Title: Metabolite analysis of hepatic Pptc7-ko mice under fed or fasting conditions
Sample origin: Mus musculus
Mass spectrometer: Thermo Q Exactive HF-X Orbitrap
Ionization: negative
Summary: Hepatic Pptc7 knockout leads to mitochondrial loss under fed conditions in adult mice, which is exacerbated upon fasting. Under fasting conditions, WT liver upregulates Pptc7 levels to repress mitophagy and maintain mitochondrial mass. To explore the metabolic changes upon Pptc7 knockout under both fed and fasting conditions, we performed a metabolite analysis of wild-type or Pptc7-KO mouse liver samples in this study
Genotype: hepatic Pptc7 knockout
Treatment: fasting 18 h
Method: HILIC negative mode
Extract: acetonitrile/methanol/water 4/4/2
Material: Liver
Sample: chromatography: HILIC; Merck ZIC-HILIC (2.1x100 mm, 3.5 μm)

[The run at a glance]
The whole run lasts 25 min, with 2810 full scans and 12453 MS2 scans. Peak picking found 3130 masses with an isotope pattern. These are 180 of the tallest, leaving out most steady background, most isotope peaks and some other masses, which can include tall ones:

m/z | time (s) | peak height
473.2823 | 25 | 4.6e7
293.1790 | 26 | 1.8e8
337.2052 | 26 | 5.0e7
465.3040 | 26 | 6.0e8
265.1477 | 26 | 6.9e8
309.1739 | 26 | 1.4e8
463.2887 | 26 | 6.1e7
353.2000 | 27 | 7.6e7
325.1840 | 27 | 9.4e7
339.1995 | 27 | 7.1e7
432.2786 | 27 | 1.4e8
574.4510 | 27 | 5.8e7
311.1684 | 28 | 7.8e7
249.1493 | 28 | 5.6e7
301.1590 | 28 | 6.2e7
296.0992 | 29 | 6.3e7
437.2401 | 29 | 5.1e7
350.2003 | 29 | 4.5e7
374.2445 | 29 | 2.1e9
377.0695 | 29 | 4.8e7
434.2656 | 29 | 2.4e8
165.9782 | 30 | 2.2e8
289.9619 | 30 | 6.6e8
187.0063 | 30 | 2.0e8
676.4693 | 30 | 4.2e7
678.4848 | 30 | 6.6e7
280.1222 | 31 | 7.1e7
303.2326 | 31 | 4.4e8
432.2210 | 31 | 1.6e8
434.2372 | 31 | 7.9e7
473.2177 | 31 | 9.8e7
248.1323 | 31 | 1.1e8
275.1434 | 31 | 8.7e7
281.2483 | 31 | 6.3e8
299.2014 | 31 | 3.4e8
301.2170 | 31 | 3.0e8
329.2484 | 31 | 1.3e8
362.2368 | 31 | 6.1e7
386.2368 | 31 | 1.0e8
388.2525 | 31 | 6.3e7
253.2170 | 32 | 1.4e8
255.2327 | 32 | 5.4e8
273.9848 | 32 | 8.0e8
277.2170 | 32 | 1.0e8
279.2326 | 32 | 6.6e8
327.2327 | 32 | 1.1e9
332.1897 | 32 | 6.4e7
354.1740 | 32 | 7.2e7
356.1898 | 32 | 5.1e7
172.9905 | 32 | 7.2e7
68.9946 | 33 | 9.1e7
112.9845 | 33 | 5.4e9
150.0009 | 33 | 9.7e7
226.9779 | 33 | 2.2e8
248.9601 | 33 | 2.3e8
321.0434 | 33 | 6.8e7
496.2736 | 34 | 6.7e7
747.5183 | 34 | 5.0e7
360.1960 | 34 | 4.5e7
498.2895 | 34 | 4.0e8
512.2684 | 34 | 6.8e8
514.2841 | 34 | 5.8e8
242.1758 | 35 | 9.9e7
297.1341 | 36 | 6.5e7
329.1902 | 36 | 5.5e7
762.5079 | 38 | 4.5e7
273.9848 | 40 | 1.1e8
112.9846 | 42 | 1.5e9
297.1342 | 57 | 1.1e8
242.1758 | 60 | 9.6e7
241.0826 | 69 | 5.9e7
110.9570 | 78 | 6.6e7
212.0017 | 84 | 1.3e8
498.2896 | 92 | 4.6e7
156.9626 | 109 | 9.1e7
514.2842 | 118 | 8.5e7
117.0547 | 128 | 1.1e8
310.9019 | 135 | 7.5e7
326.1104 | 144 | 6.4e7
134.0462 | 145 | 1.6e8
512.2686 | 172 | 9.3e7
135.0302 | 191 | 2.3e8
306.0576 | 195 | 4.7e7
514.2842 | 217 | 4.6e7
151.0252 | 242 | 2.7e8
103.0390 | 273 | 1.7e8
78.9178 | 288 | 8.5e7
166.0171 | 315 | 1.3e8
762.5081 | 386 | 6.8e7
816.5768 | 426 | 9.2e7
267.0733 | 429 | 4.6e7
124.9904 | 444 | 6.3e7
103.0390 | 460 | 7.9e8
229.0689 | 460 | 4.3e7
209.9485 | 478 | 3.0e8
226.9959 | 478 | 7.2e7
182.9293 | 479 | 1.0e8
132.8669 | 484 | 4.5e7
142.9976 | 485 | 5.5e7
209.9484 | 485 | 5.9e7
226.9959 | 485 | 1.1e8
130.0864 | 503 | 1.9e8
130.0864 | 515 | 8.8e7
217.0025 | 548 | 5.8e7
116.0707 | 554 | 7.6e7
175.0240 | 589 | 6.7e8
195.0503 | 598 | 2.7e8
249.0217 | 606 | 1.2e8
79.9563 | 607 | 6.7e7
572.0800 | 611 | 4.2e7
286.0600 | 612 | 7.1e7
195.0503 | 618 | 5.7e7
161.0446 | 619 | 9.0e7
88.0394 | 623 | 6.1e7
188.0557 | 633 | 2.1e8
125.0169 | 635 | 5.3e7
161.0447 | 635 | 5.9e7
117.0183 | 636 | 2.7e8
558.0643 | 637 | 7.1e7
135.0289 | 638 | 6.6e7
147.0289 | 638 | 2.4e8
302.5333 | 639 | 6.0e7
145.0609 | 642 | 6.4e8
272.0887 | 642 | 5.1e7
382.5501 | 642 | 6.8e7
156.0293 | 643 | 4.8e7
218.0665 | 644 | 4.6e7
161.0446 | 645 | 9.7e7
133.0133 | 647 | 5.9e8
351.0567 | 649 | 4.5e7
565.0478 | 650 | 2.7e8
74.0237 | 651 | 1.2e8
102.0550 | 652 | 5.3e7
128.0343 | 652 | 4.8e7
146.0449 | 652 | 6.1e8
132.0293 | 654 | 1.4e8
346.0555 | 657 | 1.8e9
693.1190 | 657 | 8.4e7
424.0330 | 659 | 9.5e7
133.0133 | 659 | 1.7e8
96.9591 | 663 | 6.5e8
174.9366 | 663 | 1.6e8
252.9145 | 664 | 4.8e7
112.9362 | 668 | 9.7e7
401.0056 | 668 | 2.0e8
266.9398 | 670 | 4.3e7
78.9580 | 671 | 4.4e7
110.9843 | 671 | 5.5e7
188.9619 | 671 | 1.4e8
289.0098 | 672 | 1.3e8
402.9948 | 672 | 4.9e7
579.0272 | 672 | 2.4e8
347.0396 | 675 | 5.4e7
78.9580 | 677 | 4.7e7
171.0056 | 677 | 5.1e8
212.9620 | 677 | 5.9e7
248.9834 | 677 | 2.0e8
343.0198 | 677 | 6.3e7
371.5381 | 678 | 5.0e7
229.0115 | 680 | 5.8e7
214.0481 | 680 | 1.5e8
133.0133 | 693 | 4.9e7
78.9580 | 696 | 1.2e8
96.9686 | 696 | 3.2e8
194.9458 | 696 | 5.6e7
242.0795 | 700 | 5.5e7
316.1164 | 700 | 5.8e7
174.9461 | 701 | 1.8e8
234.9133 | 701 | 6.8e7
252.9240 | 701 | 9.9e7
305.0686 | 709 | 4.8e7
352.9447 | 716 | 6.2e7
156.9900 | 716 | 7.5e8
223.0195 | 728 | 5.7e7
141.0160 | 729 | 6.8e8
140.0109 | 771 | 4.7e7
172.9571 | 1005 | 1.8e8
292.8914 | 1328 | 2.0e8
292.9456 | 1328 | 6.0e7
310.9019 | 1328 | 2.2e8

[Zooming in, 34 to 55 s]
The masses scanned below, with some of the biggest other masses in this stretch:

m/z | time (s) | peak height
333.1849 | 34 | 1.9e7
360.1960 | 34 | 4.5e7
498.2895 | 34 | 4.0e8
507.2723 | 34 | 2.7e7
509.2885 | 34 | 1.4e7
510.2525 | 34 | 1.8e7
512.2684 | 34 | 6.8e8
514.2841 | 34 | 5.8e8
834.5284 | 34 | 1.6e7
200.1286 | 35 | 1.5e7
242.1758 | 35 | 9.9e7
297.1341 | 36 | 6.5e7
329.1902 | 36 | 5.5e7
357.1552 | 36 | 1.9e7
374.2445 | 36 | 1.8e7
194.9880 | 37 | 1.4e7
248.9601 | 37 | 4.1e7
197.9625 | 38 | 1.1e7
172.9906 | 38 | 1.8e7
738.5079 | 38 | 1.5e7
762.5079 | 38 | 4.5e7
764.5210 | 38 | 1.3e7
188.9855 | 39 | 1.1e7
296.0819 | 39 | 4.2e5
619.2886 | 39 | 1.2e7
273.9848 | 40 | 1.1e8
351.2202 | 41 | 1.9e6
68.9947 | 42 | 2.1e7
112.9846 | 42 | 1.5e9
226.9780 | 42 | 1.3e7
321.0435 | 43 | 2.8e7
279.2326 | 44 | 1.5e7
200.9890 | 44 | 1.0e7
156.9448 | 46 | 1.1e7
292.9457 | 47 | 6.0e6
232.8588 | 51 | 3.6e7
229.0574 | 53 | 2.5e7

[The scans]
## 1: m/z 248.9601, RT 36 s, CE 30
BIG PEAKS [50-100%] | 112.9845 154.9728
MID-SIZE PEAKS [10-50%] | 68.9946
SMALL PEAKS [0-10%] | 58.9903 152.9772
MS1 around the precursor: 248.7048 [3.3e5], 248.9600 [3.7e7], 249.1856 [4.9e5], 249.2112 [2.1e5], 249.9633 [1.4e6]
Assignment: Likely inorganic or metal-containing ion.

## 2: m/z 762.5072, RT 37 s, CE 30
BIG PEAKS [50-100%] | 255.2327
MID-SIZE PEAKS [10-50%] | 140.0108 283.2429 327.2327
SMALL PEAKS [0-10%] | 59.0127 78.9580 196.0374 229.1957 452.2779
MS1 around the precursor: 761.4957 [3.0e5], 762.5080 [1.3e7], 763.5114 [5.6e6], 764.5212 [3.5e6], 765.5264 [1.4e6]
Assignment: Fragments are those of a phosphatidylethanolamine. Mass fits PE 16:0_22:6, C43H74NO8P, as [M-H]-.
Annotated peaks:
m/z 452.2779 C28H38NO4-
m/z 196.0374 C5H11NO5P-
m/z 140.0108 C2H7NO4P-
m/z 78.9580 O3P-
m/z 59.0127 C2H3O2-

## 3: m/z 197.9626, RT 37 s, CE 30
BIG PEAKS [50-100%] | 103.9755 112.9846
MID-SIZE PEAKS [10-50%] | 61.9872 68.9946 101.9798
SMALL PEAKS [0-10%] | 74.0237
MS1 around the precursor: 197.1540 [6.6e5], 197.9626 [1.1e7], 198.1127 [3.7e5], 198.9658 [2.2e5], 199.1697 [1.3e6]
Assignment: Likely inorganic or metal-containing ion.

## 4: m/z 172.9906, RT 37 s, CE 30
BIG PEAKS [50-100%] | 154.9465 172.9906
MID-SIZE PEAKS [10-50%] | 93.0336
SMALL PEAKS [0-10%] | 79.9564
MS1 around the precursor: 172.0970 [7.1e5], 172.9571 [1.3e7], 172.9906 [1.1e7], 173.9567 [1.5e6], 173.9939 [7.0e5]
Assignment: The ion is C6H5O4S-. Some main peaks are unassigned, so the spectrum may be mixed. The spectrum may be mixed.

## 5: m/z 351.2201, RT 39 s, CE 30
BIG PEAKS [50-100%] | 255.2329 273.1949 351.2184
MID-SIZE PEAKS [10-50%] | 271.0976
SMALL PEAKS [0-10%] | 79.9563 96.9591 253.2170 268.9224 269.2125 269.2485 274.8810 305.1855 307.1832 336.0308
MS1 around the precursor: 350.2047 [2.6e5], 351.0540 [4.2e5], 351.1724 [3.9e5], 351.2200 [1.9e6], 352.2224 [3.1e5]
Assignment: Best ion formula, uncertain: C17H35O5S-. Another ion of the same compound would help confirm this.

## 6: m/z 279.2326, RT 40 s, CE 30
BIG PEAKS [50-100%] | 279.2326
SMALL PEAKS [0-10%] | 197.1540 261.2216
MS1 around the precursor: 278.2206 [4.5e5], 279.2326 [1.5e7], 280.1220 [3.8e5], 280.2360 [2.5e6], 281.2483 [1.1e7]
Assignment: Likely the lipid FA 18:2 (C18H32O2, [M-H]-). A better scan would help confirm this.
Annotated peaks:
m/z 279.2326 C18H31O2- precursor
m/z 261.2216 C18H29O- loss of H2O
m/z 197.1540 C12H21O2- loss of C6H10

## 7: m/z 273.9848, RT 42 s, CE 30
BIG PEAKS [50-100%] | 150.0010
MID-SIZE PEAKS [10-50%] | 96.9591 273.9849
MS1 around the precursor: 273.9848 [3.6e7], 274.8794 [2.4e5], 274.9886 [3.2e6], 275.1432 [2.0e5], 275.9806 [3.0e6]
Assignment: C9H8NO5S2-; most likely C9H9NO5S2 as [M-H]-. No structure assigned.
Annotated peaks:
m/z 273.9849 C9H8NO5S2- precursor
m/z 150.0010 C7H4NOS- loss of C2H4O4S
m/z 96.9591 HO4S- loss of C9H7NOS
Structure candidates for C9H9NO5S2 [M-H]-, most likely first:
O=c1c2ccccc2sn1CCOS(=O)(=O)O (in silico) (0.08)
O=c1sc2ccccc2n1CCOS(=O)(=O)O (in silico) (0.05)
not listed (0.87)

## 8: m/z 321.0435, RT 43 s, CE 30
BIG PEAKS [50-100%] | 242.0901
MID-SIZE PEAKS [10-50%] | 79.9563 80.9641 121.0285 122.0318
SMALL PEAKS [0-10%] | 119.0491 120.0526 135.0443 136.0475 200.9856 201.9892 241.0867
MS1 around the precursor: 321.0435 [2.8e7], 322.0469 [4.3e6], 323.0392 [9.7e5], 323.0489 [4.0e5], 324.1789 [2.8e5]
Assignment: C15H13O6S-; most likely C15H14O6S as [M-H]-. No structure assigned. Some main peaks are unassigned, so the spectrum may be mixed.

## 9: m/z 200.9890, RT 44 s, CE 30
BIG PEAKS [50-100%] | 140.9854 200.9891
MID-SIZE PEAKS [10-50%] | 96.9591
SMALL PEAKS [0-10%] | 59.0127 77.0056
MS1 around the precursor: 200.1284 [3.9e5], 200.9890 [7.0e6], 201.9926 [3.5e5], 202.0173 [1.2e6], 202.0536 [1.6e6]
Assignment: Likely inorganic or metal-containing ion.

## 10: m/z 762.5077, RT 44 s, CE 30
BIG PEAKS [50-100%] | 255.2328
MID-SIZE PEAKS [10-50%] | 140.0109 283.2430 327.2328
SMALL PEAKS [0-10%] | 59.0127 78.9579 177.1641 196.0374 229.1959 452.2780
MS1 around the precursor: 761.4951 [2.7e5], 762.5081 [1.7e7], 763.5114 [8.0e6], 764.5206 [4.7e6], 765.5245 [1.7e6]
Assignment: PE 16:0_22:6, C43H74NO8P, [M-H]-; phosphatidylethanolamine by its class-specific fragments.
Annotated peaks:
m/z 452.2780 C28H38NO4-
m/z 196.0374 C5H11NO5P-
m/z 140.0109 C2H7NO4P-
m/z 78.9579 O3P-
m/z 59.0127 C2H3O2-

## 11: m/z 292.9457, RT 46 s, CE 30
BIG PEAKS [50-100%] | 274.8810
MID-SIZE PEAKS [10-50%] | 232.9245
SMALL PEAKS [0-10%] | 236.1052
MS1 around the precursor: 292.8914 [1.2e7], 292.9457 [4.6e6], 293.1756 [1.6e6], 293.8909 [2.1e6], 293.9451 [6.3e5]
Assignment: Likely inorganic or metal-containing ion. The spectrum may be mixed.

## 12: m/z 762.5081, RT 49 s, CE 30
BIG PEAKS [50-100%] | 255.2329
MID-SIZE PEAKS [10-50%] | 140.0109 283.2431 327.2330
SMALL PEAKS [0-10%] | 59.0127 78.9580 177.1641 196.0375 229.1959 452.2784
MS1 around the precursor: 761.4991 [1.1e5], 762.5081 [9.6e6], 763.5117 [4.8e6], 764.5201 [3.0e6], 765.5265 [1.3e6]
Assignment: Level 3: PE 16:0_22:6 | C43H74NO8P | [M-H]-.
Annotated peaks:
m/z 452.2784 C28H38NO4-
m/z 196.0375 C5H11NO5P-
m/z 140.0109 C2H7NO4P-
m/z 78.9580 O3P-
m/z 59.0127 C2H3O2-

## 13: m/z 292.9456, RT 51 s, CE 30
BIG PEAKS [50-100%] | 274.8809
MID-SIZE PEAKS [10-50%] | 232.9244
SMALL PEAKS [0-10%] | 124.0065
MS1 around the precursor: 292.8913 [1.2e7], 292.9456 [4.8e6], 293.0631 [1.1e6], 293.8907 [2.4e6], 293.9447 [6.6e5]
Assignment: Likely inorganic or metal-containing ion. A better scan would help confirm this. The spectrum may be mixed.

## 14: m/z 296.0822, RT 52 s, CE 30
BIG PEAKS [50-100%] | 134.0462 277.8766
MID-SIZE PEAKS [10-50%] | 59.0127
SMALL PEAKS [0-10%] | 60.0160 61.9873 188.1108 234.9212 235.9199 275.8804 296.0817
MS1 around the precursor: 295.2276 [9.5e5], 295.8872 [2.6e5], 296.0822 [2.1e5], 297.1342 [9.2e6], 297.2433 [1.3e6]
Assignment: Best ion formula, uncertain: C11H14N5O3S-. Some main peaks are unassigned, so the spectrum may be mixed. The spectrum may be mixed.

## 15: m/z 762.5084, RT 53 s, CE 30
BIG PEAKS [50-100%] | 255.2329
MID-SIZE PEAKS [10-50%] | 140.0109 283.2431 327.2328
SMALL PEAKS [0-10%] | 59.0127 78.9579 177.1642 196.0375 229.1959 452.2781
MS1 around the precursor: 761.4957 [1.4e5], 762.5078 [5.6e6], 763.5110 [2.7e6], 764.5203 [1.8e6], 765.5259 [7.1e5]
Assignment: Lipid: PE 16:0_22:6 (C43H74NO8P, [M-H]-). Chain lengths come from the fragments; sn-positions and double-bond positions are open.
Annotated peaks:
m/z 452.2781 C28H38NO4-
m/z 196.0375 C5H11NO5P-
m/z 140.0109 C2H7NO4P-
m/z 78.9579 O3P-
m/z 59.0127 C2H3O2-

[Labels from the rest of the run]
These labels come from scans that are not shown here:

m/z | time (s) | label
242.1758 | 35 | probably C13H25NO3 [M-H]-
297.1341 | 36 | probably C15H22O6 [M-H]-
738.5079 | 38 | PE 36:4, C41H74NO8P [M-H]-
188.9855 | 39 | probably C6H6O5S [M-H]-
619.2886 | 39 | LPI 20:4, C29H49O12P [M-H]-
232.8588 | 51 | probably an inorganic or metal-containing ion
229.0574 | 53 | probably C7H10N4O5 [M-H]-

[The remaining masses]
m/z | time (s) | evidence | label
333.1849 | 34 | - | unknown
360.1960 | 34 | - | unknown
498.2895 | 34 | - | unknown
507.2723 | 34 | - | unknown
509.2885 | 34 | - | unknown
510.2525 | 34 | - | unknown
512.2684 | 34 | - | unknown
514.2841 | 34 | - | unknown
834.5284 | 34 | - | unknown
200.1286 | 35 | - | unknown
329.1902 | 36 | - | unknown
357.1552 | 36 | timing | probably [M+CH3COO]- of the molecule that gives 297.1341 (C15H22O6)
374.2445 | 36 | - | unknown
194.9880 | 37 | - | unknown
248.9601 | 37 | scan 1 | probably an inorganic or metal-containing ion
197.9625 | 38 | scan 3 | probably an inorganic or metal-containing ion
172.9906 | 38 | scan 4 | probably C6H5O4S- (the spectrum may be mixed)
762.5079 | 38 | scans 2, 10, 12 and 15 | PE 16:0_22:6, C43H74NO8P [M-H]-
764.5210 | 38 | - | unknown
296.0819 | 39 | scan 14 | tentatively C11H14N5O3S- (the spectrum may be mixed)
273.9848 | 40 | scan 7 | probably C9H9NO5S2 [M-H]-
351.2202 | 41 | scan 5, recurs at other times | tentatively C17H35O5S- (perhaps background, or a peak's tail)
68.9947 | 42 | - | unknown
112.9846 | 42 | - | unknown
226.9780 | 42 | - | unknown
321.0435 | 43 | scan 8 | probably C15H14O6S [M-H]- (the spectrum may be mixed)
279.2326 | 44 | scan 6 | likely FA 18:2, C18H32O2 [M-H]-
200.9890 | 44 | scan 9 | probably an inorganic or metal-containing ion
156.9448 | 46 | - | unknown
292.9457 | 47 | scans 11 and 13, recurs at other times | probably an inorganic or metal-containing ion (perhaps background, or a peak's tail)

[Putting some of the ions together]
- At 36 s, 2 masses probably come from one molecule, C15H22O6: 297.1341 [M-H]- and 357.1552 [M+CH3COO]-.